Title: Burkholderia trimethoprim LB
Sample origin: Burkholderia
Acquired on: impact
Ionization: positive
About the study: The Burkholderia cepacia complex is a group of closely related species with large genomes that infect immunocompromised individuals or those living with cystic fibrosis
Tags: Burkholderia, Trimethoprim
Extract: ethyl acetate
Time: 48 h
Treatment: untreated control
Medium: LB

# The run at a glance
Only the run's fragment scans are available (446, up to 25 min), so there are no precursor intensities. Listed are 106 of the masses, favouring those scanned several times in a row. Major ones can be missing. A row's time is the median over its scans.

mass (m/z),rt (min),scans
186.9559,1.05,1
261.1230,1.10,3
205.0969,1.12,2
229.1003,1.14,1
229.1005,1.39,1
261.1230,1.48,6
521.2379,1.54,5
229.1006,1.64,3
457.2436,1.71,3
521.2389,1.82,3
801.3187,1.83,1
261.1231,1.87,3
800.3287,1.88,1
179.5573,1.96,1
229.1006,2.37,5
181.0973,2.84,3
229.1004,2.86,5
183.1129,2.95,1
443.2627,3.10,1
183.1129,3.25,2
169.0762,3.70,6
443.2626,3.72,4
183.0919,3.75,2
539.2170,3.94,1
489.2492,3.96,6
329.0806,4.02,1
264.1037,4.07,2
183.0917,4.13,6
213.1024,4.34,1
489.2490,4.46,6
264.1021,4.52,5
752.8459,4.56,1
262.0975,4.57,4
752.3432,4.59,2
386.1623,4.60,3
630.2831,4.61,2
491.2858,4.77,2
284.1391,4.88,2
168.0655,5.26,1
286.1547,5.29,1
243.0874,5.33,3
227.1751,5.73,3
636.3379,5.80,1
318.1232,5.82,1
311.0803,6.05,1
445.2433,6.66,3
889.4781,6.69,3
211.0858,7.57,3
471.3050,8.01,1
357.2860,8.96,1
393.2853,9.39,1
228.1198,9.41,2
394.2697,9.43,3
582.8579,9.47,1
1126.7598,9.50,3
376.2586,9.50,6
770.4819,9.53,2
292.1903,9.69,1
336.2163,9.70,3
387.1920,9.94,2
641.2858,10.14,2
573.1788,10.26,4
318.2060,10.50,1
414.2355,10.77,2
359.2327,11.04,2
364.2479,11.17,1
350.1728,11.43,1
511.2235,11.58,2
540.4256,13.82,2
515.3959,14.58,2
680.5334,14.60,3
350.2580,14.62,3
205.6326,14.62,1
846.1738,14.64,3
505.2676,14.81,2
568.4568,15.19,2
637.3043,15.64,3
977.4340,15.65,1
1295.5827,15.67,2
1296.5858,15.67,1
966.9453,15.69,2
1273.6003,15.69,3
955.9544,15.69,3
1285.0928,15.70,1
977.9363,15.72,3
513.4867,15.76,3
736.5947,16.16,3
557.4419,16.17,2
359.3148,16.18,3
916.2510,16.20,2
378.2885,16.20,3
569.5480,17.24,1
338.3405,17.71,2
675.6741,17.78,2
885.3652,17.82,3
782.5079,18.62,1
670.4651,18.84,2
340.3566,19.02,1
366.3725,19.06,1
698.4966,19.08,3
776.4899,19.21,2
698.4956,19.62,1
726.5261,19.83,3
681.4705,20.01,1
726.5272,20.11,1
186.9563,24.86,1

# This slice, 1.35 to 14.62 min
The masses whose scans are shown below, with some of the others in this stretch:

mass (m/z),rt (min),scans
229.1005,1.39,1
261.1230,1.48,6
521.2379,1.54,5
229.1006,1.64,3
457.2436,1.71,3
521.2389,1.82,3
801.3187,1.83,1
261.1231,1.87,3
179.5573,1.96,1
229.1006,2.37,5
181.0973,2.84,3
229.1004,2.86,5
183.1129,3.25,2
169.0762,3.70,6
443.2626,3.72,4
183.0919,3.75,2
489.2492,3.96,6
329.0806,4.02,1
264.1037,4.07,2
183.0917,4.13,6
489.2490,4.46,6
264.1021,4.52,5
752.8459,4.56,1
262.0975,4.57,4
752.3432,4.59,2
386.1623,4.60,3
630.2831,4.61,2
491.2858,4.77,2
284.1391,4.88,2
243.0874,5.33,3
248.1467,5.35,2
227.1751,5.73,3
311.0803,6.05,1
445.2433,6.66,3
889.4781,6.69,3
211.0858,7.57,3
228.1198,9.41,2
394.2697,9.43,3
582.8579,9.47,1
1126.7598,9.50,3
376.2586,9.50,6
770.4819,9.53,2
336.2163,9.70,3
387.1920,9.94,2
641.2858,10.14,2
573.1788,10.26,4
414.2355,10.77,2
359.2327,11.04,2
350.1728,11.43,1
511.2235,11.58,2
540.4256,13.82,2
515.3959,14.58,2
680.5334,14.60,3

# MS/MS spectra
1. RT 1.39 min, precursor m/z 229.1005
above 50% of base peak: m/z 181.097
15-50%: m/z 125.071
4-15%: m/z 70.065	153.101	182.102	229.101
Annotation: [M+H]+ of C10H16N2O2S; a weak lead is cyclo(methionylpropyl), CSCCC1NC(=O)C2CCCN2C1=O or something close to it.

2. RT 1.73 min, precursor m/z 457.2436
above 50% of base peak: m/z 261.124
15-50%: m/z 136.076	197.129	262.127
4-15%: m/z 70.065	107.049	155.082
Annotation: [M+H]+ of C24H32N4O5; a weak lead is Mabetailiamide, CC(C)C1NC(=O)C2CCCN2C(=O)C(Cc2ccc(O)cc2)NC(=O)C2CCCN2C1=O or something close to it. Likely class: Carboxylic acids and derivatives.

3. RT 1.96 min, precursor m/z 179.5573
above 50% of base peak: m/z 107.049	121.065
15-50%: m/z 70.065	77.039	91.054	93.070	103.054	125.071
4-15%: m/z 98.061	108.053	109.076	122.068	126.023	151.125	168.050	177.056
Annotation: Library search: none. No formula scored well.

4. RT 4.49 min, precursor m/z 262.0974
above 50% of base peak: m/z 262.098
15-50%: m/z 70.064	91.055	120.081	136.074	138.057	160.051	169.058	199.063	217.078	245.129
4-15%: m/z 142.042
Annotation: Ion formula C16H12N3O+; adduct and structure open. This scan alone may not settle the call.

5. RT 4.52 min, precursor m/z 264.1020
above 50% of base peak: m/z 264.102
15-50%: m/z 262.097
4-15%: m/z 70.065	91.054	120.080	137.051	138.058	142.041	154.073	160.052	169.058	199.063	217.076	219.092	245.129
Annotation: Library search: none. No formula scored well. By mass alone: 91.054 C7H7+, 70.065 C4H8N+. Commonly read as 91.054 (benzyl or tropylium), 70.065 (proline immonium), though other structures fit.

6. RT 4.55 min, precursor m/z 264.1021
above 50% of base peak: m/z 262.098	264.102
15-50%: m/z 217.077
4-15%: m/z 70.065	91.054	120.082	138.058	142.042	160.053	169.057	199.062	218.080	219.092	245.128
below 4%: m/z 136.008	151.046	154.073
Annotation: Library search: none. No formula scored well. By mass alone: 91.054 C7H7+, 70.065 C4H8N+. Commonly read as 91.054 (benzyl or tropylium), though other structures fit.

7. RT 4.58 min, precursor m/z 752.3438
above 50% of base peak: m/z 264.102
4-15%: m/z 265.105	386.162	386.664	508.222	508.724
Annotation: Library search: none. Candidate ion formulas, none certain: C39H55NNaO10S+ 0.10.

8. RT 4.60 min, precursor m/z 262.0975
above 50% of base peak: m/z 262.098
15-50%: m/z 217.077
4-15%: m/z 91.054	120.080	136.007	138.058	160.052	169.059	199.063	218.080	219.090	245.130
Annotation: Ion C16H12N3O+, likely [M+H]+ of C16H11N3O; structure open.

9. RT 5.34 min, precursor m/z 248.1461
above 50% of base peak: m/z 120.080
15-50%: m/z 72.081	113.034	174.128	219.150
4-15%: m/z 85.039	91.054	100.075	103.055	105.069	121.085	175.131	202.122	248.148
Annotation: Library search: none. Candidate ion formulas, none certain: C15H22NS+ 0.27. By mass alone: 174.128 C12H16N+, 120.080 C8H10N+, 105.069 C8H9+, 103.055 C8H7+, 72.081 C4H10N+. Commonly read as 120.080 (phenylalanine immonium), though other structures fit.

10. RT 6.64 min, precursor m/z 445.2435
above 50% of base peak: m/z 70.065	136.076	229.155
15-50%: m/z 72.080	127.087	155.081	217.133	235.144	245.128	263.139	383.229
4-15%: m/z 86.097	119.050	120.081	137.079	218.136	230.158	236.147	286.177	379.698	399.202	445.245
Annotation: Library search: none. Candidate ion formulas, none certain: C23H33N4O5+ 0.12. By mass alone: 155.081 C7H11N2O2+, 136.076 C8H10NO+, 127.087 C6H11N2O+, 72.080 C4H10N+, 70.065 C4H8N+. Commonly read as 136.076 (tyrosine immonium), 70.065 (proline immonium), though other structures fit.

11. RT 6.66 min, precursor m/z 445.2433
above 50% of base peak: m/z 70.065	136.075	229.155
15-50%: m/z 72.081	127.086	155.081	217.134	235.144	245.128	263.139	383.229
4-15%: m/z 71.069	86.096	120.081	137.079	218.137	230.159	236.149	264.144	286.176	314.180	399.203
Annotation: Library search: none. No formula scored well. By mass alone: 120.081 C8H10N+, 72.081 C4H10N+, 70.065 C4H8N+. Commonly read as 70.065 (proline immonium), though other structures fit.

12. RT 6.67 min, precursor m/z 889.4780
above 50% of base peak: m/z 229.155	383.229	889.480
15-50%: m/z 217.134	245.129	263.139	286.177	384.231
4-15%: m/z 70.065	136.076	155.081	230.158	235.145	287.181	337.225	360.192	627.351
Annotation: [M+H]+ of C46H64N8O10; a weak lead is CCC(C)C(NC(=O)C1CCCN1C(=O)CNC(=O)C1CCCN1C(=O)C(Cc1ccccc1)NC(=O)C1CCCN1C(=O)C(Cc1ccc(O)cc1)NC(=O)C(N)C(C)C)C(=O)O or something close to it.
Possible structures for C46H64N8O10 [M+H]+ (probability):
  CCC(C)C(NC(=O)C1CCCN1C(=O)CNC(=O)C1CCCN1C(=O)C(Cc1ccccc1)NC(=O)C1CCCN1C(=O)C(Cc1ccc(O)cc1)NC(=O)C(N)C(C)C)C(=O)O 0.38
  not listed 0.62

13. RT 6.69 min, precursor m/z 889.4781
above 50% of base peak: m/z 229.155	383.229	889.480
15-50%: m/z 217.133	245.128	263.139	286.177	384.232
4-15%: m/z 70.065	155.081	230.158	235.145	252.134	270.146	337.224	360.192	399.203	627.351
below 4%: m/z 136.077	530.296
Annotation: [M+H]+ of C46H64N8O10; a weak lead is CCC(C)C(NC(=O)C1CCCN1C(=O)CNC(=O)C1CCCN1C(=O)C(Cc1ccccc1)NC(=O)C1CCCN1C(=O)C(Cc1ccc(O)cc1)NC(=O)C(N)C(C)C)C(=O)O or something close to it.
Possible structures for C46H64N8O10 [M+H]+ (probability):
  CCC(C)C(NC(=O)C1CCCN1C(=O)CNC(=O)C1CCCN1C(=O)C(Cc1ccccc1)NC(=O)C1CCCN1C(=O)C(Cc1ccc(O)cc1)NC(=O)C(N)C(C)C)C(=O)O 0.38
  not listed 0.62

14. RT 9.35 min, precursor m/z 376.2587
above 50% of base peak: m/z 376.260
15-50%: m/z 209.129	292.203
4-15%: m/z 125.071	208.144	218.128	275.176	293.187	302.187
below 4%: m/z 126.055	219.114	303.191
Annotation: Likely CC(C)(C)C(=O)Nc1cc(NC(=O)C(C)(C)C)cc(NC(=O)C(C)(C)C)c1 (C21H33N3O3, [M+H]+). Likely class: Benzene and substituted derivatives.
Possible structures for C21H33N3O3 [M+H]+ (probability):
  CC(C)(C)C(=O)Nc1cc(NC(=O)C(C)(C)C)cc(NC(=O)C(C)(C)C)c1 0.71
  not listed 0.29

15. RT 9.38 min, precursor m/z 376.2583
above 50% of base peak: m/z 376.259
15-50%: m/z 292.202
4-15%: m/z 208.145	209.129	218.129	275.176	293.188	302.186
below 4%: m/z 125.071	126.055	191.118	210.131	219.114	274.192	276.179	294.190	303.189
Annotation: Likely CC(C)(C)C(=O)Nc1cc(NC(=O)C(C)(C)C)cc(NC(=O)C(C)(C)C)c1 (C21H33N3O3, [M+H]+).
Possible structures for C21H33N3O3 [M+H]+ (probability):
  CC(C)(C)C(=O)Nc1cc(NC(=O)C(C)(C)C)cc(NC(=O)C(C)(C)C)c1 0.71
  not listed 0.29

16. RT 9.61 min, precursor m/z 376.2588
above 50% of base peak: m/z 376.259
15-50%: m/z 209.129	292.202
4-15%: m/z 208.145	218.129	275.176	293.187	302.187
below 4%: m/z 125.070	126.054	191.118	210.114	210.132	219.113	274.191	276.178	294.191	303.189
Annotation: Likely CC(C)(C)C(=O)Nc1cc(NC(=O)C(C)(C)C)cc(NC(=O)C(C)(C)C)c1 (C21H33N3O3, [M+H]+).
Possible structures for C21H33N3O3 [M+H]+ (probability):
  CC(C)(C)C(=O)Nc1cc(NC(=O)C(C)(C)C)cc(NC(=O)C(C)(C)C)c1 0.71
  not listed 0.29

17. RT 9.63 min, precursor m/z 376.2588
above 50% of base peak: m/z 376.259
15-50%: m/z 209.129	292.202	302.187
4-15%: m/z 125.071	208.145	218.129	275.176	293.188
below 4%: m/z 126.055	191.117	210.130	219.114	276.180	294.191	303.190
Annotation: Likely CC(C)(C)C(=O)Nc1cc(NC(=O)C(C)(C)C)cc(NC(=O)C(C)(C)C)c1 (C21H33N3O3, [M+H]+).
Possible structures for C21H33N3O3 [M+H]+ (probability):
  CC(C)(C)C(=O)Nc1cc(NC(=O)C(C)(C)C)cc(NC(=O)C(C)(C)C)c1 0.71
  not listed 0.29

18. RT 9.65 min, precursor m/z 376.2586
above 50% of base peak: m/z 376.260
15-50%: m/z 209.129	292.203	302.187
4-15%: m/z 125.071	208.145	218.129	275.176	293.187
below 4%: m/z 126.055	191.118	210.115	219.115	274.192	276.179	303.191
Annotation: Likely CC(C)(C)C(=O)Nc1cc(NC(=O)C(C)(C)C)cc(NC(=O)C(C)(C)C)c1 (C21H33N3O3, [M+H]+). Likely class: Benzene and substituted derivatives.
Possible structures for C21H33N3O3 [M+H]+ (probability):
  CC(C)(C)C(=O)Nc1cc(NC(=O)C(C)(C)C)cc(NC(=O)C(C)(C)C)c1 0.71
  not listed 0.29

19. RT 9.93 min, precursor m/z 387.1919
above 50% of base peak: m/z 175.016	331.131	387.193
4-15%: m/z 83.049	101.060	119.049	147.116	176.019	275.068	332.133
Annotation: Best ion formula, uncertain: C19H32O6P+.
Possible structures for C19H31O6P [M+H]+ (probability):
  CC(C)(C)c1ccc(OP2(=O)OCC(CO)(CO)CO2)c(C(C)(C)C)c1 (in silico) 0.18
  not listed 0.82

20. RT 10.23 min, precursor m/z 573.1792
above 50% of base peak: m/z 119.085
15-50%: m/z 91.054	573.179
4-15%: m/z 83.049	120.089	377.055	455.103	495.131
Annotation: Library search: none. Candidate ion formulas, none certain: C20H33N2O17+ 0.19. By mass alone: 119.085 C9H11+, 91.054 C7H7+. Commonly read as 91.054 (benzyl or tropylium), though other structures fit.

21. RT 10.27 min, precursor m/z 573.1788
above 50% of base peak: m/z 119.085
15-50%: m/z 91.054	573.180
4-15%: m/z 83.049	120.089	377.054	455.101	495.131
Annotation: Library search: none. No formula scored well. By mass alone: 119.085 C9H11+, 91.054 C7H7+, 83.049 C5H7O+. Commonly read as 91.054 (benzyl or tropylium), though other structures fit.

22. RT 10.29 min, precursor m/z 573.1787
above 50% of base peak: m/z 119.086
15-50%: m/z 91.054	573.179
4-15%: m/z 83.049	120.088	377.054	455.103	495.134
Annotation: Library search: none. No formula scored well. By mass alone: 119.086 C9H11+, 91.054 C7H7+. Commonly read as 91.054 (benzyl or tropylium), though other structures fit.

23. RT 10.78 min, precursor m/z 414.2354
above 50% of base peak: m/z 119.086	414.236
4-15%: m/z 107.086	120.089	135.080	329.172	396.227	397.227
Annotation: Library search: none. Candidate ion formulas, none certain: C21H33N3NaO4+ 0.26. By mass alone: 119.086 C9H11+, 107.086 C8H11+.

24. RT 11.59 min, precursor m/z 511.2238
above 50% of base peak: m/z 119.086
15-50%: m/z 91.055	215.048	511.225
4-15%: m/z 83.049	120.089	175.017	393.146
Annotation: Best ion formula, uncertain: C29H36O6P+.
Possible structures for C29H35O6P [M+H]+ (probability):
  CC(C)(c1ccccc1)c1ccc(OP2(=O)OCC(CO)(CO)CO2)c(C(C)(C)c2ccccc2)c1 (in silico) 0.10
  not listed 0.90

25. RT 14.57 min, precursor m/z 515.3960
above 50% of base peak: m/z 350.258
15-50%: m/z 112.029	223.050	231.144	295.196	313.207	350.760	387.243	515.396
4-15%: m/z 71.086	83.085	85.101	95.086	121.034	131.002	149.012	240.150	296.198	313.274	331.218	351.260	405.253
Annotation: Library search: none. No formula scored well. By mass alone: 95.086 C7H11+, 85.101 C6H13+.

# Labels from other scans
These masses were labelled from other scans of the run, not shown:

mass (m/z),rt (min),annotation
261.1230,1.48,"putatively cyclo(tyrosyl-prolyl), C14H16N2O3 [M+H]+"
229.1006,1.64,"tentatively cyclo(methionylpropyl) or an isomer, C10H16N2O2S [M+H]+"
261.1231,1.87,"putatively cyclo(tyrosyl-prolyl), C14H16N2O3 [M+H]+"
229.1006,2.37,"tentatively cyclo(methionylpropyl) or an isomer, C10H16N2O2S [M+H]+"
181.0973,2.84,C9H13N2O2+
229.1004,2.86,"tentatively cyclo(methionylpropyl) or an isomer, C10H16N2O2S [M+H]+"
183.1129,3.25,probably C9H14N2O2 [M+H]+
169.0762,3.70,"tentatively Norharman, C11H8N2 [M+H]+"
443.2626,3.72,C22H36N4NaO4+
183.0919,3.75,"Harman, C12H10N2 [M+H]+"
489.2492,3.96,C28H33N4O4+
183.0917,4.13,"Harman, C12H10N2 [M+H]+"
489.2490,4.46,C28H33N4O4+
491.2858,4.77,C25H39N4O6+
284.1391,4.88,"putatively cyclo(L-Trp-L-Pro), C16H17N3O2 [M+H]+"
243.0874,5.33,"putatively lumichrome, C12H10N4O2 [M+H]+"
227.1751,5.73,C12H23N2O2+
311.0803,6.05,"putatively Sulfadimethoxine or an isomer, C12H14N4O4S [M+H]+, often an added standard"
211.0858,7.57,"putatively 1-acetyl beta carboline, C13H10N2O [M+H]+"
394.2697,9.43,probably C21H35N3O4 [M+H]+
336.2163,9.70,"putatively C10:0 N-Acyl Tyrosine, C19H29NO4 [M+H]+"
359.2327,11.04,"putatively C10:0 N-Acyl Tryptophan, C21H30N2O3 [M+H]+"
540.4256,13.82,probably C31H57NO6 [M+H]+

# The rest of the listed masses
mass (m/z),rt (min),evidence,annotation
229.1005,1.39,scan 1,"tentatively cyclo(methionylpropyl) or an isomer, C10H16N2O2S [M+H]+"
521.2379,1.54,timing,probably [2M+H]+ of the molecule that gives 261.1230 (putatively cyclo(tyrosyl-prolyl))
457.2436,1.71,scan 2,"tentatively Mabetailiamide or an isomer, C24H32N4O5 [M+H]+"
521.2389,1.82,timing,probably [2M+H]+ of the molecule that gives 261.1231 (putatively cyclo(tyrosyl-prolyl))
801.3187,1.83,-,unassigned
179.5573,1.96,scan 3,unassigned
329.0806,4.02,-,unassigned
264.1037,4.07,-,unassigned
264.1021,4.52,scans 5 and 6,unassigned
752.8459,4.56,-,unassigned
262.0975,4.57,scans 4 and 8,probably C16H11N3O [M+H]+
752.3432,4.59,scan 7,unassigned
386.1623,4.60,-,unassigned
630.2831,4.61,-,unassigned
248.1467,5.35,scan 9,unassigned
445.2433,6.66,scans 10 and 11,unassigned
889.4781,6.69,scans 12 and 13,"tentatively CCC(C)C(NC(=O)C1CCCN1C(=O)CNC(=O)C1CCCN1C(=O)C(Cc1ccccc1)NC(=O)C1CCCN1C(=O)C(Cc1ccc(O)cc1)NC(=O)C(N)C(C)C)C(=O)O or an isomer, C46H64N8O10 [M+H]+"
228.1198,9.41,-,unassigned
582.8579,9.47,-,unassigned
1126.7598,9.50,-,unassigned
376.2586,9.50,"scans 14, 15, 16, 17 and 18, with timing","likely CC(C)(C)C(=O)Nc1cc(NC(=O)C(C)(C)C)cc(NC(=O)C(C)(C)C)c1, C21H33N3O3 [M+H]+, usually a lab contaminant, though it may just be [M+H-H2O]+ of the molecule that gives 394.2697 (C21H35N3O4)"
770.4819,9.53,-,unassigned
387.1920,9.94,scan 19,tentatively C19H32O6P+
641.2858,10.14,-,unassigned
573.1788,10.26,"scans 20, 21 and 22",unassigned
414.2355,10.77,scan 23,unassigned
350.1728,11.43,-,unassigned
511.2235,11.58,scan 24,tentatively C29H36O6P+
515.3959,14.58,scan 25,unassigned
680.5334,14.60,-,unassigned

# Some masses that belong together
- At 1.48 min, 2 masses probably come from one molecule, putatively cyclo(tyrosyl-prolyl) (C14H16N2O3): 261.1230 [M+H]+ and 521.2379 [2M+H]+.
- At 1.87 min, 2 masses probably come from one molecule, putatively cyclo(tyrosyl-prolyl) (C14H16N2O3): 261.1231 [M+H]+ and 521.2389 [2M+H]+.